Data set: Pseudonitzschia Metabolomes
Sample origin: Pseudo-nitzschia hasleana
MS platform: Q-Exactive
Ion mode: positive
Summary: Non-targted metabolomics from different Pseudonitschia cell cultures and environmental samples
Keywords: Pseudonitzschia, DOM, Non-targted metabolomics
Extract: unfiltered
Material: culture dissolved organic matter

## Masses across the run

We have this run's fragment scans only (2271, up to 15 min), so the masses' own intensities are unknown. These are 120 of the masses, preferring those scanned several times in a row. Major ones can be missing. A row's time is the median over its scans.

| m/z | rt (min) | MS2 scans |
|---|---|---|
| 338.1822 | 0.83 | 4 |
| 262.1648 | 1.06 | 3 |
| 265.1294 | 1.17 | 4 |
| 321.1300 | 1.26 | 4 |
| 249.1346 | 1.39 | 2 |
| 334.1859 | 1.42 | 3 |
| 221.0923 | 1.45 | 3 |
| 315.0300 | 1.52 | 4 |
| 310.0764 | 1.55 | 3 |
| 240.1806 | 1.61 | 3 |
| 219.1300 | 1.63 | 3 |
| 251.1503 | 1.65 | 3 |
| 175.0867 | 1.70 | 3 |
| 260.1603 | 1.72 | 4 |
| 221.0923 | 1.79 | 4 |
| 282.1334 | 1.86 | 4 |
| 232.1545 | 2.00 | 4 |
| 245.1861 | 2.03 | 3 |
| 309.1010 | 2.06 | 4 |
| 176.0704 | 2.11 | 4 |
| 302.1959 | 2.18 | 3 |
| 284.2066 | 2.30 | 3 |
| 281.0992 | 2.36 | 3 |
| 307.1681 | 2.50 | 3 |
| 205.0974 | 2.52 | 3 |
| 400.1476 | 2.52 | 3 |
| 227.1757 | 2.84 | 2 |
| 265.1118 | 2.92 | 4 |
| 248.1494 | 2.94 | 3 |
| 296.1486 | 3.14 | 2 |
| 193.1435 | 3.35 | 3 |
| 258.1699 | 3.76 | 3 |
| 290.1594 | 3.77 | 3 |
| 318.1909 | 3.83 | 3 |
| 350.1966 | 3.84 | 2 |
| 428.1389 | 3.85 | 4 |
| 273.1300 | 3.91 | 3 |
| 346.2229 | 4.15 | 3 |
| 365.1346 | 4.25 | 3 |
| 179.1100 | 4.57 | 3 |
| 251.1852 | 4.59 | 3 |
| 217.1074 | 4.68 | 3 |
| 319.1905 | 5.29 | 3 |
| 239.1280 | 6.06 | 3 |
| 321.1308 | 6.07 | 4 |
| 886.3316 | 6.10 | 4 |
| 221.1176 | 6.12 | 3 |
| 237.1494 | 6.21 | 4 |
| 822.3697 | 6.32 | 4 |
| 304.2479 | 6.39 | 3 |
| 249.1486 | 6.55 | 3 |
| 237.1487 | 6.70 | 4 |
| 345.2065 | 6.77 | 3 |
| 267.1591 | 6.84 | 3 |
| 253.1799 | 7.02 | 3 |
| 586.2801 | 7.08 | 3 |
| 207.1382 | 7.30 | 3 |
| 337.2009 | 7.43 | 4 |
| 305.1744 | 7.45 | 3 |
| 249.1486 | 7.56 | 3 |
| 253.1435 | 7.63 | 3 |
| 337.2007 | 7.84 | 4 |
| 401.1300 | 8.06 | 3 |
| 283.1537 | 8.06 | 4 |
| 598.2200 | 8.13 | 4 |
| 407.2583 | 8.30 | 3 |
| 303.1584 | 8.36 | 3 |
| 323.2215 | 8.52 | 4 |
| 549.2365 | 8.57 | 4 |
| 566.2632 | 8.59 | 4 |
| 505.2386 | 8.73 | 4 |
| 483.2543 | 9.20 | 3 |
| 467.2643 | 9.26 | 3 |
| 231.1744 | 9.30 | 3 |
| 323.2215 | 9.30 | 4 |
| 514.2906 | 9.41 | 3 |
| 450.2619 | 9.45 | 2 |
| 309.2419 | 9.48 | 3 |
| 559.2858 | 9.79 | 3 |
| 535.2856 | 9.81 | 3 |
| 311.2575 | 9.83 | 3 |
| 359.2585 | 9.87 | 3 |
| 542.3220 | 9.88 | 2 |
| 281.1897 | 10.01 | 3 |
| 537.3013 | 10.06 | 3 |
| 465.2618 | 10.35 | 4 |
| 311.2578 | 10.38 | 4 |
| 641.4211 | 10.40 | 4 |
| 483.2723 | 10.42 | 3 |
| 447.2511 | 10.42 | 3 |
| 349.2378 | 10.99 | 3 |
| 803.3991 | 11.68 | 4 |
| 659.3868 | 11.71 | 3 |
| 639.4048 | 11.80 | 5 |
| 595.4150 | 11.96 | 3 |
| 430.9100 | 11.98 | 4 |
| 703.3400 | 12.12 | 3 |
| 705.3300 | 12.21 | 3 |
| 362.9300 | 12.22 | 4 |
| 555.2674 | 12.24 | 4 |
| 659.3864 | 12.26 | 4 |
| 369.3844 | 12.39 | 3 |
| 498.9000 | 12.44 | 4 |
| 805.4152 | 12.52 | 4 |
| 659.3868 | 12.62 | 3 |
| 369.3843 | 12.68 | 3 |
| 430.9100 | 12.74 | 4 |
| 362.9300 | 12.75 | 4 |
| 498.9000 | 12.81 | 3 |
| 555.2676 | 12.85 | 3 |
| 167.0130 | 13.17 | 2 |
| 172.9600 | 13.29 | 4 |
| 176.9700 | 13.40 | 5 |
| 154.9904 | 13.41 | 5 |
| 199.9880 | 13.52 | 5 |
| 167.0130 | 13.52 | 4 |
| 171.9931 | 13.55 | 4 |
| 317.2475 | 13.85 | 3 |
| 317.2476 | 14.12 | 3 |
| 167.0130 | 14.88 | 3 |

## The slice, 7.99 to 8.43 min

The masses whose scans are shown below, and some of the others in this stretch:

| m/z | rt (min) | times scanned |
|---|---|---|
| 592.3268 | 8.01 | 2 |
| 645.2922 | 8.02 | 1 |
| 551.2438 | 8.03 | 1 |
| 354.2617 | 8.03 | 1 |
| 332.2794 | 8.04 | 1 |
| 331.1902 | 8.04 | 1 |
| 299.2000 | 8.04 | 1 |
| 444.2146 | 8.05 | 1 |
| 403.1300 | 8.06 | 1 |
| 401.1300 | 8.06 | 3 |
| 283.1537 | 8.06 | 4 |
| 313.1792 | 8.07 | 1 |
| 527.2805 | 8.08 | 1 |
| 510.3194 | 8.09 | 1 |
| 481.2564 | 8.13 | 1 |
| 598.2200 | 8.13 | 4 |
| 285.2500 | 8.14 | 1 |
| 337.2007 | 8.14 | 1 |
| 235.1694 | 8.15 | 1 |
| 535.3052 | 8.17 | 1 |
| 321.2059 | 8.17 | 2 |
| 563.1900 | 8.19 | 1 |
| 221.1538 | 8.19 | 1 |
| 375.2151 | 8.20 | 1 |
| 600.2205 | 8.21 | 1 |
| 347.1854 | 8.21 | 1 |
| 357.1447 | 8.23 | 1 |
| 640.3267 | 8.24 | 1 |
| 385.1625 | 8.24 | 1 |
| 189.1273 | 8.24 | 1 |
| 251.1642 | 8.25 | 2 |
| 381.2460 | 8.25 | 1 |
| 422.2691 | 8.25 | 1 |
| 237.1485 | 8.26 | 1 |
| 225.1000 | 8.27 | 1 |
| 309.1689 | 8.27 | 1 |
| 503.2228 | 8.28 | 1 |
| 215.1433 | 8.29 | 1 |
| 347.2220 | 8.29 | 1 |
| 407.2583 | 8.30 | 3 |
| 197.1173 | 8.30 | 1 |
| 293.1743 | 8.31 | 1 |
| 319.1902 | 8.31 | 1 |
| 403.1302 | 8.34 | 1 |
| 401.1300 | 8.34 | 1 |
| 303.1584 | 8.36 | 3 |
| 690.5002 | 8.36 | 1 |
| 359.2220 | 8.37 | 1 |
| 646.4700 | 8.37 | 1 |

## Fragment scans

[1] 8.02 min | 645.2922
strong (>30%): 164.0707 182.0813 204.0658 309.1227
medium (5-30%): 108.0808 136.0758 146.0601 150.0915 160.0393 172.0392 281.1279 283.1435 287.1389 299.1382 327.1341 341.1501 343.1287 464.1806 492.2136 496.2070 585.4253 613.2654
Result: Likely formula C35H40N4O8 ([M+H]+, ion C35H41N4O8+). Confidence 0.98. Likely class: Tetrapyrroles and derivatives.
Ranked candidates for C35H40N4O8 [M+H]+:
  CCc1c(Cc2[nH]c3c(c2C)C(=O)C(C(=O)OC)C3c2[nH]c(CC3NC(=O)C(C4CO4)=C3C)c(C)c2CCC(=O)O)[nH]c(C=O)c1C (in silico), p=13%
  C=CC1=C(C)C(Cc2[nH]c(C3c4[nH]c(Cc5[nH]c(C=O)c(C)c5CCO)c(C)c4C(=O)C3C(=O)OC)c(CCC(=O)O)c2C)NC1=O, p=9%
  something else, p=78%
Peak formulas, by exact mass:
  613.2654 C34H37N4O7+ (CH4O lost)
  496.2070 C26H30N3O7+ (C9H11NO lost)
  492.2136 C27H30N3O6+ (C8H11NO2 lost)
  464.1806 C25H26N3O6+ (C10H15NO2 lost)
  343.1287 C18H19N2O5+
  341.1501 C19H21N2O4+
  327.1341 C18H19N2O4+
  287.1389 C16H19N2O3+
  283.1435 C17H19N2O2+
  281.1279 C17H17N2O2+
  204.0658 C11H10NO3+
  182.0813 C9H12NO3+
  172.0392 C10H6NO2+
  164.0707 C9H10NO2+
  160.0393 C9H6NO2+
  150.0915 C9H12NO+
  146.0601 C9H8NO+
  136.0758 C8H10NO+
  108.0808 C7H10N+

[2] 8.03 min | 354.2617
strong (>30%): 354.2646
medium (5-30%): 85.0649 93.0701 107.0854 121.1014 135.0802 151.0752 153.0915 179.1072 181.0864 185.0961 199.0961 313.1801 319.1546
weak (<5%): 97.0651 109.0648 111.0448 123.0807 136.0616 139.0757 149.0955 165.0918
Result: Fragments with one fitting formula: 153.0915 C9H13O2+, 139.0757 C8H11O2+, 136.0616 C5H6N5+, 135.0802 C9H11O+, 123.0807 C8H11O+, 121.1014 C9H13+, 109.0648 C7H9O+, 107.0854 C8H11+, 97.0651 C6H9O+, 93.0701 C7H9+, 85.0649 C5H9O+. Often a marker: 136.0616 (protonated adenine); isomers are possible. Formula: undetermined. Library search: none.

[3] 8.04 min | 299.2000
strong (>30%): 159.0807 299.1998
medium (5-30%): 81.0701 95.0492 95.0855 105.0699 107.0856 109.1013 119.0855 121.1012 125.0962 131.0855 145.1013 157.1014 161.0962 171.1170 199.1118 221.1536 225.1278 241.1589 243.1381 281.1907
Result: The ion is C20H27O2+. Confidence 1.00.
Peak formulas, by exact mass:
  299.1998 precursor
  281.1907 C20H25O+ (H2O lost)
  243.1381 C16H19O2+ (C4H8 lost)
  241.1589 C17H21O+ (C3H6O lost)
  225.1278 C16H17O+ (C4H10O lost)
  221.1536 C14H21O2+ (C6H6 lost)
  199.1118 C14H15O+ (C6H12O lost)
  171.1170 C13H15+ (C7H12O2 lost)
  161.0962 C11H13O+ (C9H14O lost)
  159.0807 C11H11O+ (C9H16O lost)
  157.1014 C12H13+ (C8H14O2 lost)
  145.1013 C11H13+ (C9H14O2 lost)
  131.0855 C10H11+ (C10H16O2 lost)
  125.0962 C8H13O+ (C12H14O lost)
  121.1012 C9H13+ (C11H14O2 lost)
  119.0855 C9H11+ (C11H16O2 lost)
  109.1013 C8H13+ (C12H14O2 lost)
  107.0856 C8H11+ (C12H16O2 lost)
  105.0699 C8H9+ (C12H18O2 lost)
  95.0855 C7H11+
  95.0492 C6H7O+
  81.0701 C6H9+

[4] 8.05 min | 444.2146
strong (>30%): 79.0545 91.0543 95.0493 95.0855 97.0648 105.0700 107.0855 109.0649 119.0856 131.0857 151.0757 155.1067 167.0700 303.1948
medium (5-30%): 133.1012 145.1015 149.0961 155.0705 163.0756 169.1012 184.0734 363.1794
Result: Mass differences fit C2H8NO4P to 303.1948. Candidate ion formulas, none certain: C21H35NO7P+ 0.78. The first would be C21H34NO7P as [M+H]+. Under C21H35NO7P+: assigned ions: 303.1948 C19H27O3+, 184.0734 C5H15NO4P+, 169.1012 C13H13+, 167.0700 C9H11O3+, 163.0756 C10H11O2+, 155.1067 C9H15O2+, 155.0705 C8H11O3+, 151.0757 C9H11O2+, 149.0961 C10H13O+, 145.1015 C11H13+, 133.1012 C10H13+, 131.0857 C10H11+, 119.0856 C9H11+, 109.0649 C7H9O+, 107.0855 C8H11+, 105.0700 C8H9+, 97.0648 C6H9O+, 95.0855 C7H11+, 95.0493 C6H7O+, 91.0543 C7H7+, 79.0545 C6H7+. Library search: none.

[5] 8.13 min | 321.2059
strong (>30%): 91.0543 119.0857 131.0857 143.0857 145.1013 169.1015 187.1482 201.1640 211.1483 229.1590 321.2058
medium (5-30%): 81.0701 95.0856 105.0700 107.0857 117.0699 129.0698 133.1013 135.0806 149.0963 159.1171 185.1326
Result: The ion is C19H29O4+. Confidence 1.00.
Peak formulas, by exact mass:
  321.2058 precursor
  229.1590 C16H21O+ (C3H8O3 lost)
  211.1483 C16H19+
  201.1640 C15H21+ (C4H8O4 lost)
  187.1482 C14H19+ (C5H10O4 lost)
  185.1326 C14H17+ (C5H12O4 lost)
  169.1015 C13H13+
  159.1171 C12H15+ (C7H14O4 lost)
  149.0963 C10H13O+ (C9H16O3 lost)
  145.1013 C11H13+ (C8H16O4 lost)
  143.0857 C11H11+ (C8H18O4 lost)
  135.0806 C9H11O+ (C10H18O3 lost)
  133.1013 C10H13+ (C9H16O4 lost)
  131.0857 C10H11+ (C9H18O4 lost)
  129.0698 C10H9+ (C9H20O4 lost)
  119.0857 C9H11+
  117.0699 C9H9+
  107.0857 C8H11+
  105.0700 C8H9+
  95.0856 C7H11+
  91.0543 C7H7+
  81.0701 C6H9+

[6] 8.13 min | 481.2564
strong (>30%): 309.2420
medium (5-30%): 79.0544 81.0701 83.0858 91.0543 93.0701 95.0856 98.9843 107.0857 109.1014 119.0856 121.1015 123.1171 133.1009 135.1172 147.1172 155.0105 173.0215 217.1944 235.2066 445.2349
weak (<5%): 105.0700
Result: [M+H]+ of LPG 16:2, C22H41O9P. Confidence 0.91.
Peak formulas, by exact mass:
  445.2349 C22H38O7P+ (2 H2O lost)
  309.2420 C19H33O3+ (C3H9O6P lost)
  235.2066 C16H27O+
  217.1944 C16H25+
  173.0215 C3H10O6P+
  155.0105 C3H8O5P+
  147.1172 C11H15+
  135.1172 C10H15+
  133.1009 C10H13+
  123.1171 C9H15+
  121.1015 C9H13+
  119.0856 C9H11+
  109.1014 C8H13+
  107.0857 C8H11+
  105.0700 C8H9+
  98.9843 H4O4P+
  95.0856 C7H11+
  93.0701 C7H9+
  91.0543 C7H7+
  83.0858 C6H11+
  81.0701 C6H9+
  79.0544 C6H7+

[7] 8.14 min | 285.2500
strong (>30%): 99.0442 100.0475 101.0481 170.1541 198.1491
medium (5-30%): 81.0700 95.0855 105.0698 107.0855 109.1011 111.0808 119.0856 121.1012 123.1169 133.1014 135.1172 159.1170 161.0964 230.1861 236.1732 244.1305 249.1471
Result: Fragments with one fitting formula: 81.0700 C6H9+. Formula: undetermined. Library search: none.

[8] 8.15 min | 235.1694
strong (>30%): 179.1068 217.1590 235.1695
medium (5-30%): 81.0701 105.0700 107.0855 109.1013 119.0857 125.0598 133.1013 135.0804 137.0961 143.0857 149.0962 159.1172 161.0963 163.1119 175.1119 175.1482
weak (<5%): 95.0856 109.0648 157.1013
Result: Likely formula C15H22O2 ([M+H]+, ion C15H23O2+). Confidence 0.84.
Ranked candidates for C15H22O2 [M+H]+:
  Zerumbone epoxide, CC1=CCCC2(C)OC2CC(C)(C)C=CC1=O, p=5%
  Petasol, C=C(C)C1CC2(C)C(=CC1=O)CCC(O)C2C, p=5%
  something else, p=90%
Peak formulas, by exact mass:
  235.1695 precursor
  217.1590 C15H21O+ (H2O lost)
  179.1068 C11H15O2+ (C4H8 lost)
  175.1482 C13H19+ (C2H4O2 lost)
  175.1119 C12H15O+ (C3H8O lost)
  163.1119 C11H15O+ (C4H8O lost)
  161.0963 C11H13O+ (C4H10O lost)
  159.1172 C12H15+ (C3H8O2 lost)
  157.1013 C12H13+
  149.0962 C10H13O+ (C5H10O lost)
  137.0961 C9H13O+ (C6H10O lost)
  135.0804 C9H11O+ (C6H12O lost)
  133.1013 C10H13+ (C5H10O2 lost)
  125.0598 C7H9O2+ (C8H14 lost)
  119.0857 C9H11+ (C6H12O2 lost)
  109.1013 C8H13+ (C7H10O2 lost)
  109.0648 C7H9O+ (C8H14O lost)
  107.0855 C8H11+ (C7H12O2 lost)
  105.0700 C8H9+ (C7H14O2 lost)
  95.0856 C7H11+ (C8H12O2 lost)
  81.0701 C6H9+ (C9H14O2 lost)

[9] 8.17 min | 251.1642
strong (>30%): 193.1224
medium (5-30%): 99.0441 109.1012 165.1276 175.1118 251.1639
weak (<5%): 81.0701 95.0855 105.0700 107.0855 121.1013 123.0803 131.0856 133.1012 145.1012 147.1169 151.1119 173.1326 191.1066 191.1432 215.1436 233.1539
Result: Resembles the [M+H]+ spectrum of Methyl jasmonate (CCC=CCC1C(=O)CCC1CC(=O)OC, m/z 225.1485); the precursor differs by +C2H2. (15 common, 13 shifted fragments) Formula C15H22O3, [M+H]+. The scaffold is a hypothesis.
Peak formulas, by exact mass:
  251.1639 precursor
  233.1539 C15H21O2+ (H2O lost)
  215.1436 C15H19O+ (2 H2O lost)
  193.1224 C12H17O2+ (C3H6O lost)
  191.1432 C13H19O+ (C2H4O2 lost)
  191.1066 C12H15O2+ (C3H8O lost)
  175.1118 C12H15O+ (C3H8O2 lost)
  173.1326 C13H17+ (C2H6O3 lost)
  165.1276 C11H17O+ (C4H6O2 lost)
  151.1119 C10H15O+ (C5H8O2 lost)
  147.1169 C11H15+ (C4H8O3 lost)
  145.1012 C11H13+ (C4H10O3 lost)
  133.1012 C10H13+ (C5H10O3 lost)
  131.0856 C10H11+ (C5H12O3 lost)
  123.0803 C8H11O+ (C7H12O2 lost)
  121.1013 C9H13+ (C6H10O3 lost)
  109.1012 C8H13+ (C7H10O3 lost)
  107.0855 C8H11+ (C7H12O3 lost)
  105.0700 C8H9+ (C7H14O3 lost)
  95.0855 C7H11+ (C8H12O3 lost)
  81.0701 C6H9+ (C9H14O3 lost)

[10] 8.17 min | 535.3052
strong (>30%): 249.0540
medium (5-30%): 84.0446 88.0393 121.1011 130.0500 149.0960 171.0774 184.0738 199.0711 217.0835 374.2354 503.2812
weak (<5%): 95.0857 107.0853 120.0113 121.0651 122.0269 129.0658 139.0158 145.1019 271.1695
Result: Fragments with one fitting formula: 149.0960 C10H13O+, 130.0500 C5H8NO3+, 121.1011 C9H13+, 88.0393 C3H6NO2+, 84.0446 C4H6NO+. Formula: undetermined. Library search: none.

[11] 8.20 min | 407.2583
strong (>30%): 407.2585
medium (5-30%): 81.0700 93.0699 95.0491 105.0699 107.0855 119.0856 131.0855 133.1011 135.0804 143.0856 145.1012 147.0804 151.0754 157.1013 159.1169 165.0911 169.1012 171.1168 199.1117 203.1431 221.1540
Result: Best ion formula, uncertain: C27H35O3+. Confidence 0.84.
Peak formulas, by exact mass:
  407.2585 precursor
  221.1540 C14H21O2+ (C13H14O lost)
  203.1431 C14H19O+
  199.1117 C14H15O+
  171.1168 C13H15+
  169.1012 C13H13+
  165.0911 C10H13O2+
  159.1169 C12H15+
  157.1013 C12H13+
  151.0754 C9H11O2+
  147.0804 C10H11O+
  145.1012 C11H13+
  143.0856 C11H11+
  135.0804 C9H11O+
  133.1011 C10H13+
  131.0855 C10H11+
  119.0856 C9H11+
  107.0855 C8H11+
  105.0699 C8H9+
  95.0491 C6H7O+
  93.0699 C7H9+
  81.0700 C6H9+

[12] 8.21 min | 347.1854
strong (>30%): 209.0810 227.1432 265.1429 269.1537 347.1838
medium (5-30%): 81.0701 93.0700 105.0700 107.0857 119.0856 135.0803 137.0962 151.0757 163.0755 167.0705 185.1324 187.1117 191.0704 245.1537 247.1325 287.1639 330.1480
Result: The ion is C20H27O5+. Confidence 0.99.
Peak formulas, by exact mass:
  347.1838 precursor
  287.1639 C18H23O3+ (C2H4O2 lost)
  269.1537 C18H21O2+ (C2H6O3 lost)
  265.1429 C15H21O4+ (C5H6O lost)
  247.1325 C15H19O3+ (C5H8O2 lost)
  245.1537 C16H21O2+ (C4H6O3 lost)
  227.1432 C16H19O+ (C4H8O4 lost)
  209.0810 C11H13O4+ (C9H14O lost)
  191.0704 C11H11O3+ (C9H16O2 lost)
  187.1117 C13H15O+ (C7H12O4 lost)
  185.1324 C14H17+ (C6H10O5 lost)
  167.0705 C9H11O3+ (C11H16O2 lost)
  163.0755 C10H11O2+ (C10H16O3 lost)
  151.0757 C9H11O2+ (C11H16O3 lost)
  137.0962 C9H13O+
  135.0803 C9H11O+
  119.0856 C9H11+
  107.0857 C8H11+
  105.0700 C8H9+
  93.0700 C7H9+
  81.0701 C6H9+

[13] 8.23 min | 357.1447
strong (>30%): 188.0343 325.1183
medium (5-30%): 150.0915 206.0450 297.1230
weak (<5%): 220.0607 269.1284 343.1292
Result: Best ion formula, uncertain: C19H21N2O5+. Confidence 0.85.
Peak formulas, by exact mass:
  325.1183 C18H17N2O4+ (CH4O lost)
  297.1230 C17H17N2O3+ (C2H4O2 lost)
  206.0450 C10H8NO4+ (C9H13NO lost)
  188.0343 C10H6NO3+ (C9H15NO2 lost)
  150.0915 C9H12NO+

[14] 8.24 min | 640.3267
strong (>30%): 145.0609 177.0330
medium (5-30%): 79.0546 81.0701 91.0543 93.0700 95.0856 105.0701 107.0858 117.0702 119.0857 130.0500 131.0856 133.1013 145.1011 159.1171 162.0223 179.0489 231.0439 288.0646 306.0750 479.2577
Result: [M+H]+ of C31H49N3O9S; a weak lead is leukotriene C4 methyl ester, CCCCCC=CCC=CC=CC=CC(SCC(NC(=O)CCC(N)C(=O)O)C(=O)NCC(=O)O)C(O)CCCC(=O)OC or something close to it. Confidence 0.51. Likely class: Carboxylic acids and derivatives.
Ranked candidates for C31H49N3O9S [M+H]+:
  leukotriene C4 methyl ester, CCCCCC=CCC=CC=CC=CC(SCC(NC(=O)CCC(N)C(=O)O)C(=O)NCC(=O)O)C(O)CCCC(=O)OC, p=20%
  something else, p=80%
Peak formulas, by exact mass:
  479.2577 C25H39N2O5S+ (C6H11NO4 lost)
  306.0750 C10H16N3O6S+
  288.0646 C10H14N3O5S+
  162.0223 C5H8NO3S+
  159.1171 C12H15+
  145.1011 C11H13+
  145.0609 C5H9N2O3+
  133.1013 C10H13+
  131.0856 C10H11+
  130.0500 C5H8NO3+
  119.0857 C9H11+
  117.0702 C9H9+
  107.0858 C8H11+
  105.0701 C8H9+
  95.0856 C7H11+
  93.0700 C7H9+
  91.0543 C7H7+
  81.0701 C6H9+
  79.0546 C6H7+

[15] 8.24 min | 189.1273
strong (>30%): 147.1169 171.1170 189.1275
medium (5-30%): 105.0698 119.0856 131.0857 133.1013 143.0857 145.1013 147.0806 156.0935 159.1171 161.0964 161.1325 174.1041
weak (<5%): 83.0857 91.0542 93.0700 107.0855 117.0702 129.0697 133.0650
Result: The ion is C13H17O+. Confidence 1.00.
Peak formulas, by exact mass:
  189.1275 precursor
  174.1041 C12H14O+•
  171.1170 C13H15+ (H2O lost)
  161.1325 C12H17+ (CO lost)
  161.0964 C11H13O+ (C2H4 lost)
  159.1171 C12H15+ (CH2O lost)
  156.0935 C12H12+•
  147.1169 C11H15+ (C2H2O lost)
  147.0806 C10H11O+ (C3H6 lost)
  145.1013 C11H13+ (C2H4O lost)
  143.0857 C11H11+ (C2H6O lost)
  133.1013 C10H13+ (C3H4O lost)
  133.0650 C9H9O+ (C4H8 lost)
  131.0857 C10H11+ (C3H6O lost)
  129.0697 C10H9+ (C3H8O lost)
  119.0856 C9H11+ (C4H6O lost)
  117.0702 C9H9+ (C4H8O lost)
  107.0855 C8H11+ (C5H6O lost)
  105.0698 C8H9+ (C5H8O lost)
  93.0700 C7H9+ (C6H8O lost)
  91.0542 C7H7+ (C6H10O lost)
  83.0857 C6H11+ (C7H6O lost)

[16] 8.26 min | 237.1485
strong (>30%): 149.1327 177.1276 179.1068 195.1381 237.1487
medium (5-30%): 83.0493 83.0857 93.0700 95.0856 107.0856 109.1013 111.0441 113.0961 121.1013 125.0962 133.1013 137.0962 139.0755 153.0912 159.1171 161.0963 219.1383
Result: Likely formula C14H20O3 ([M+H]+, ion C14H21O3+). Confidence 0.78.
Peak formulas, by exact mass:
  237.1487 precursor
  219.1383 C14H19O2+ (H2O lost)
  195.1381 C12H19O2+ (C2H2O lost)
  179.1068 C11H15O2+ (C3H6O lost)
  177.1276 C12H17O+ (C2H4O2 lost)
  161.0963 C11H13O+ (C3H8O2 lost)
  159.1171 C12H15+ (C2H6O3 lost)
  153.0912 C9H13O2+ (C5H8O lost)
  149.1327 C11H17+ (C3H4O3 lost)
  139.0755 C8H11O2+ (C6H10O lost)
  137.0962 C9H13O+ (C5H8O2 lost)
  133.1013 C10H13+ (C4H8O3 lost)
  125.0962 C8H13O+ (C6H8O2 lost)
  121.1013 C9H13+ (C5H8O3 lost)
  113.0961 C7H13O+ (C7H8O2 lost)
  111.0441 C6H7O2+ (C8H14O lost)
  109.1013 C8H13+ (C6H8O3 lost)
  107.0856 C8H11+ (C6H10O3 lost)
  95.0856 C7H11+ (C7H10O3 lost)
  93.0700 C7H9+ (C7H12O3 lost)
  83.0857 C6H11+ (C8H10O3 lost)
  83.0493 C5H7O+ (C9H14O2 lost)

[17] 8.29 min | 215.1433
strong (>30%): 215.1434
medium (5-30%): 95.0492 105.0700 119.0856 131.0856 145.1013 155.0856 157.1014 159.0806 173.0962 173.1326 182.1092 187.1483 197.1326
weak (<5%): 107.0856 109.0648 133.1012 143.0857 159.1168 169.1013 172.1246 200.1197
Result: Elutes with scan 9, and together they fit one molecule, C15H22O3, as [M+H]+ there and [M+H-2H2O]+ here. That would make the ion C15H19O+.
Peak formulas, by exact mass:
  215.1434 precursor
  200.1197 C14H16O+•
  197.1326 C15H17+ (H2O lost)
  187.1483 C14H19+ (CO lost)
  182.1092 C14H14+•
  173.1326 C13H17+ (C2H2O lost)
  173.0962 C12H13O+ (C3H6 lost)
  172.1246 C13H16+•
  169.1013 C13H13+ (C2H6O lost)
  159.1168 C12H15+ (C3H4O lost)
  159.0806 C11H11O+ (C4H8 lost)
  157.1014 C12H13+ (C3H6O lost)
  155.0856 C12H11+ (C3H8O lost)
  145.1013 C11H13+ (C4H6O lost)
  143.0857 C11H11+ (C4H8O lost)
  133.1012 C10H13+ (C5H6O lost)
  131.0856 C10H11+ (C5H8O lost)
  119.0856 C9H11+ (C6H8O lost)
  109.0648 C7H9O+ (C8H10 lost)
  107.0856 C8H11+ (C7H8O lost)
  105.0700 C8H9+ (C7H10O lost)
  95.0492 C6H7O+ (C9H12 lost)

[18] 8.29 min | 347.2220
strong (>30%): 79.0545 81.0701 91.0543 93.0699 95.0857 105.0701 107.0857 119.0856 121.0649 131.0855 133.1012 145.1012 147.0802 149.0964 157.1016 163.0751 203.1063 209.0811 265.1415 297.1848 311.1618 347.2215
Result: The ion is C21H31O4+. Confidence 1.00.
Peak formulas, by exact mass:
  347.2215 precursor
  297.1848 C20H25O2+
  209.0811 C11H13O4+ (C10H18 lost)
  203.1063 C13H15O2+ (C8H16O2 lost)
  163.0751 C10H11O2+ (C11H20O2 lost)
  157.1016 C12H13+ (C9H18O4 lost)
  149.0964 C10H13O+ (C11H18O3 lost)
  147.0802 C10H11O+
  145.1012 C11H13+
  133.1012 C10H13+
  131.0855 C10H11+
  121.0649 C8H9O+
  119.0856 C9H11+
  107.0857 C8H11+
  105.0701 C8H9+
  95.0857 C7H11+
  93.0699 C7H9+
  91.0543 C7H7+
  81.0701 C6H9+
  79.0545 C6H7+

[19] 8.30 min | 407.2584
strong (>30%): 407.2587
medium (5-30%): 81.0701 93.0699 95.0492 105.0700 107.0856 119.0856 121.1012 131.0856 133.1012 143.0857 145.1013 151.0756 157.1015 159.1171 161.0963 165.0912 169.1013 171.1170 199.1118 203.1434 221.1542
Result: Best ion formula, uncertain: C27H35O3+. Confidence 0.84.
Peak formulas, by exact mass:
  407.2587 precursor
  221.1542 C14H21O2+ (C13H14O lost)
  203.1434 C14H19O+
  199.1118 C14H15O+
  171.1170 C13H15+
  169.1013 C13H13+
  165.0912 C10H13O2+
  161.0963 C11H13O+
  159.1171 C12H15+
  157.1015 C12H13+
  151.0756 C9H11O2+
  145.1013 C11H13+
  143.0857 C11H11+
  133.1012 C10H13+
  131.0856 C10H11+
  121.1012 C9H13+
  119.0856 C9H11+
  107.0856 C8H11+
  105.0700 C8H9+
  95.0492 C6H7O+
  93.0699 C7H9+
  81.0701 C6H9+

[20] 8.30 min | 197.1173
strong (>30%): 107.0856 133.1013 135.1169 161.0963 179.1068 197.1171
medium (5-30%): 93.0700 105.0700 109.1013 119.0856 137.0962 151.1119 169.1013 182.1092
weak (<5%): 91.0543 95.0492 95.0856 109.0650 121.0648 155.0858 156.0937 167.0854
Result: Putatively Loliolide (C11H16O3, [M+H]+): CC1(C)CC(O)CC2(C)OC(=O)C=C12. Compound class: Organoheterocyclic compounds / Benzofurans.
Peak formulas, by exact mass:
  197.1171 precursor
  179.1068 C11H15O2+ (H2O lost)
  161.0963 C11H13O+ (2 H2O lost)
  151.1119 C10H15O+ (CH2O2 lost)
  137.0962 C9H13O+ (C2H4O2 lost)
  135.1169 C10H15+ (CH2O3 lost)
  133.1013 C10H13+ (CH2O2 + H2O lost)
  121.0648 C8H9O+ (C3H8O2 lost)
  119.0856 C9H11+ (C2H6O3 lost)
  109.1013 C8H13+ (C3H4O3 lost)
  109.0650 C7H9O+ (C4H8O2 lost)
  107.0856 C8H11+ (C3H6O3 lost)
  105.0700 C8H9+ (C3H8O3 lost)
  95.0856 C7H11+ (C4H6O3 lost)
  95.0492 C6H7O+ (C5H10O2 lost)
  93.0700 C7H9+ (C4H8O3 lost)
  91.0543 C7H7+ (C4H10O3 lost)

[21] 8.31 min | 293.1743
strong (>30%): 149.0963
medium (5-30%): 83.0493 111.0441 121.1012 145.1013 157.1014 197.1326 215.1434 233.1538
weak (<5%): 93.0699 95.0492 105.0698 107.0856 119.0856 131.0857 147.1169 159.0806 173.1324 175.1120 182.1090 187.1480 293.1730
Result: The ion is C17H25O4+. Confidence 0.99.
Peak formulas, by exact mass:
  293.1730 precursor
  233.1538 C15H21O2+ (C2H4O2 lost)
  215.1434 C15H19O+ (C2H6O3 lost)
  197.1326 C15H17+
  175.1120 C12H15O+ (C5H10O3 lost)
  173.1324 C13H17+ (C4H8O4 lost)
  157.1014 C12H13+ (C5H12O4 lost)
  149.0963 C10H13O+ (C7H12O3 lost)
  145.1013 C11H13+ (C6H12O4 lost)
  131.0857 C10H11+ (C7H14O4 lost)
  121.1012 C9H13+ (C8H12O4 lost)
  111.0441 C6H7O2+ (C11H18O2 lost)
  107.0856 C8H11+ (C9H14O4 lost)
  83.0493 C5H7O+

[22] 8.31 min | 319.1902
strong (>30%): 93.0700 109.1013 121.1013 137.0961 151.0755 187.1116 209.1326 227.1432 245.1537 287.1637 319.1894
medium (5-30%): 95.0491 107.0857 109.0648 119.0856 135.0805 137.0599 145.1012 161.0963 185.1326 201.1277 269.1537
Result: The ion is C19H27O4+. Confidence 0.99.
Peak formulas, by exact mass:
  319.1894 precursor
  287.1637 C18H23O3+ (CH4O lost)
  269.1537 C18H21O2+
  245.1537 C16H21O2+ (C3H6O2 lost)
  227.1432 C16H19O+ (C3H8O3 lost)
  209.1326 C16H17+
  201.1277 C14H17O+ (C5H10O3 lost)
  187.1116 C13H15O+ (C6H12O3 lost)
  185.1326 C14H17+ (C5H10O4 lost)
  161.0963 C11H13O+ (C8H14O3 lost)
  151.0755 C9H11O2+ (C10H16O2 lost)
  145.1012 C11H13+ (C8H14O4 lost)
  137.0961 C9H13O+ (C10H14O3 lost)
  137.0599 C8H9O2+ (C11H18O2 lost)
  135.0805 C9H11O+ (C10H16O3 lost)
  121.1013 C9H13+ (C10H14O4 lost)
  119.0856 C9H11+
  109.1013 C8H13+
  109.0648 C7H9O+
  107.0857 C8H11+
  95.0491 C6H7O+
  93.0700 C7H9+

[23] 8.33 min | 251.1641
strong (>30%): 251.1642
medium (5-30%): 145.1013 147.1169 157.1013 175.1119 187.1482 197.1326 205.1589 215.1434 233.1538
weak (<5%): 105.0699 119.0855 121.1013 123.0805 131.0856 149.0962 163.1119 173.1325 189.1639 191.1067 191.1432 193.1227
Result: Likely formula C15H22O3 ([M+H]+, ion C15H23O3+). Confidence 0.93.
Peak formulas, by exact mass:
  251.1642 precursor
  233.1538 C15H21O2+ (H2O lost)
  215.1434 C15H19O+ (2 H2O lost)
  205.1589 C14H21O+ (CH2O2 lost)
  197.1326 C15H17+ (3 H2O lost)
  193.1227 C12H17O2+ (C3H6O lost)
  191.1432 C13H19O+ (C2H4O2 lost)
  191.1067 C12H15O2+ (C3H8O lost)
  189.1639 C14H21+ (CH2O3 lost)
  187.1482 C14H19+ (CH2O2 + H2O lost)
  175.1119 C12H15O+ (C3H8O2 lost)
  173.1325 C13H17+ (C2H6O3 lost)
  163.1119 C11H15O+ (C4H8O2 lost)
  157.1013 C12H13+
  149.0962 C10H13O+ (C5H10O2 lost)
  147.1169 C11H15+ (C4H8O3 lost)
  145.1013 C11H13+ (C4H10O3 lost)
  131.0856 C10H11+ (C5H12O3 lost)
  123.0805 C8H11O+ (C7H12O2 lost)
  121.1013 C9H13+ (C6H10O3 lost)
  119.0855 C9H11+ (C6H12O3 lost)
  105.0699 C8H9+ (C7H14O3 lost)

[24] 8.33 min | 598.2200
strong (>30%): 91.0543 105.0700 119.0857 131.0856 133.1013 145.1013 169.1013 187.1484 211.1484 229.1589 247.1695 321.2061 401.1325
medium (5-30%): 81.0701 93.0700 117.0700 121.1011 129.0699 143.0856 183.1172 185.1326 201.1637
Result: Fragments with one fitting formula: 169.1013 C13H13+, 145.1013 C11H13+, 143.0856 C11H11+, 133.1013 C10H13+, 131.0856 C10H11+, 129.0699 C10H9+, 121.1011 C9H13+, 119.0857 C9H11+, 117.0700 C9H9+, 105.0700 C8H9+, 93.0700 C7H9+, 91.0543 C7H7+, 81.0701 C6H9+. Often a marker: 91.0543 (benzyl or tropylium); isomers are possible. Candidate ion formulas, none certain: C20H40NO19+ 0.40; C31H37NO9P+ 0.16. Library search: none.

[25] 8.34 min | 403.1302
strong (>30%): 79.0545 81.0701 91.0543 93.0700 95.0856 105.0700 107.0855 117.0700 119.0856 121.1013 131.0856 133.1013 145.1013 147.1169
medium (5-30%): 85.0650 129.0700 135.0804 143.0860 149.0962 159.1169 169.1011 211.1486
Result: Fragments with one fitting formula: 169.1011 C13H13+, 159.1169 C12H15+, 149.0962 C10H13O+, 147.1169 C11H15+, 145.1013 C11H13+, 143.0860 C11H11+, 135.0804 C9H11O+, 133.1013 C10H13+, 131.0856 C10H11+, 129.0700 C10H9+, 121.1013 C9H13+, 119.0856 C9H11+, 117.0700 C9H9+, 107.0855 C8H11+, 105.0700 C8H9+, 95.0856 C7H11+, 93.0700 C7H9+, 91.0543 C7H7+, 85.0650 C5H9O+, 81.0701 C6H9+, 79.0545 C6H7+. Often a marker: 91.0543 (benzyl or tropylium); isomers are possible. Candidate ion formulas, none certain: C21H24O6P+ 0.24. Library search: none.

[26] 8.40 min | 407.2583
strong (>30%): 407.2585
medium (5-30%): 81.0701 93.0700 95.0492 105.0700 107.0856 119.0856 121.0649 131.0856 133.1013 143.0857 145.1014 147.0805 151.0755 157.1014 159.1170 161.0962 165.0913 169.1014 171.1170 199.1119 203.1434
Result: Best ion formula, uncertain: C27H35O3+. Confidence 0.84.
Peak formulas, by exact mass:
  407.2585 precursor
  203.1434 C14H19O+
  199.1119 C14H15O+
  171.1170 C13H15+
  169.1014 C13H13+
  165.0913 C10H13O2+
  161.0962 C11H13O+
  159.1170 C12H15+
  157.1014 C12H13+
  151.0755 C9H11O2+
  147.0805 C10H11O+
  145.1014 C11H13+
  143.0857 C11H11+
  133.1013 C10H13+
  131.0856 C10H11+
  121.0649 C8H9O+
  119.0856 C9H11+
  107.0856 C8H11+
  105.0700 C8H9+
  95.0492 C6H7O+
  93.0700 C7H9+
  81.0701 C6H9+

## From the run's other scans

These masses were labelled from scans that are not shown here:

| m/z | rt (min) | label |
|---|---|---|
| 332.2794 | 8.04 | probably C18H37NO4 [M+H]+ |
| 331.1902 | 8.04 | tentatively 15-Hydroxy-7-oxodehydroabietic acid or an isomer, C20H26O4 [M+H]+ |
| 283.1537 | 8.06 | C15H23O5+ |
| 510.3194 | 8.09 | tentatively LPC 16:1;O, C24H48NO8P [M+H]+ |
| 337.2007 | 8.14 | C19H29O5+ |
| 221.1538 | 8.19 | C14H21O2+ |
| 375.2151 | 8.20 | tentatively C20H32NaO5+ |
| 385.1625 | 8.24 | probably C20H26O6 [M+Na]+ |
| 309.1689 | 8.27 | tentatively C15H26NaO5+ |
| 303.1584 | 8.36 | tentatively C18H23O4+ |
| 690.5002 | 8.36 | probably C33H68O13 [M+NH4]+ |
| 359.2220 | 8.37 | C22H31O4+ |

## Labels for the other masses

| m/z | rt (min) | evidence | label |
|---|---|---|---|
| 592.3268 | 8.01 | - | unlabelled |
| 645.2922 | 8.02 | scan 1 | probably C35H40N4O8 [M+H]+ |
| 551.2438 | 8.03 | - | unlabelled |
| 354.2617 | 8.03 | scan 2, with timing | probably [M+Na]+ of the molecule that gives 332.2794 (C18H37NO4) |
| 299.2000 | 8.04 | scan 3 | C20H27O2+ |
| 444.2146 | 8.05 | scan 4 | unlabelled |
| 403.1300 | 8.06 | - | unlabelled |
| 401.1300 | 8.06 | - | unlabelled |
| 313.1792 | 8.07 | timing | probably [M+H-H2O]+ of the molecule that gives 331.1902 (tentatively 15-Hydroxy-7-oxodehydroabietic acid or an isomer) |
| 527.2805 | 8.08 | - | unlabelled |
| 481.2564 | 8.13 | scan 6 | LPG 16:2, C22H41O9P [M+H]+ |
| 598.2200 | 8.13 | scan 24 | unlabelled |
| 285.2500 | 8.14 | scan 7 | unlabelled |
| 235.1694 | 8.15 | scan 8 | probably C15H22O2 [M+H]+ |
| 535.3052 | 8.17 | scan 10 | unlabelled |
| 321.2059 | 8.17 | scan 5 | C19H29O4+ |
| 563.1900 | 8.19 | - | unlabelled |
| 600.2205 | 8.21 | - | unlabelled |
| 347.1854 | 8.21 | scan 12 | C20H27O5+ |
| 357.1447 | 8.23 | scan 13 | tentatively C19H21N2O5+ |
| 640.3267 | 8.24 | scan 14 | tentatively leukotriene C4 methyl ester or an isomer, C31H49N3O9S [M+H]+ |
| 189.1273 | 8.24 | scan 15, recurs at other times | C13H17O+ (perhaps background, or a peak's tail) |
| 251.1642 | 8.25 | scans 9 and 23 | probably C15H22O3 [M+H]+ |
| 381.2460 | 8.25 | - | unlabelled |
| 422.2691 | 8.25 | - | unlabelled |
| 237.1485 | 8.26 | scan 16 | probably C14H20O3 [M+H]+ |
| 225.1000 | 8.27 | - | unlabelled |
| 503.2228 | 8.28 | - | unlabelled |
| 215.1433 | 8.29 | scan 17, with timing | probably [M+H-2H2O]+ of the molecule that gives 251.1642 (C15H22O3) |
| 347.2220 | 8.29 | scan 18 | C21H31O4+ |
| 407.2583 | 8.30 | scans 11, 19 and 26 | tentatively C27H35O3+ |
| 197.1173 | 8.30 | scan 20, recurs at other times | putatively Loliolide, C11H16O3 [M+H]+ (perhaps background, or a peak's tail) |
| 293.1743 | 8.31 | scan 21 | C17H25O4+ |
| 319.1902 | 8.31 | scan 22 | C19H27O4+ |
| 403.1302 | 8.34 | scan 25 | unlabelled |
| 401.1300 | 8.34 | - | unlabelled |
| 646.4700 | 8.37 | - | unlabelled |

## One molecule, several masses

- At 8.04 min, 2 masses probably come from one molecule, C18H37NO4: 332.2794 [M+H]+ and 354.2617 [M+Na]+.
- At 8.04 min, 2 masses probably come from one molecule, tentatively 15-Hydroxy-7-oxodehydroabietic acid or an isomer (C20H26O4): 331.1902 [M+H]+ and 313.1792 [M+H-H2O]+.
- At 8.25 min, 2 masses probably come from one molecule, C15H22O3: 251.1642 [M+H]+ and 215.1433 [M+H-2H2O]+.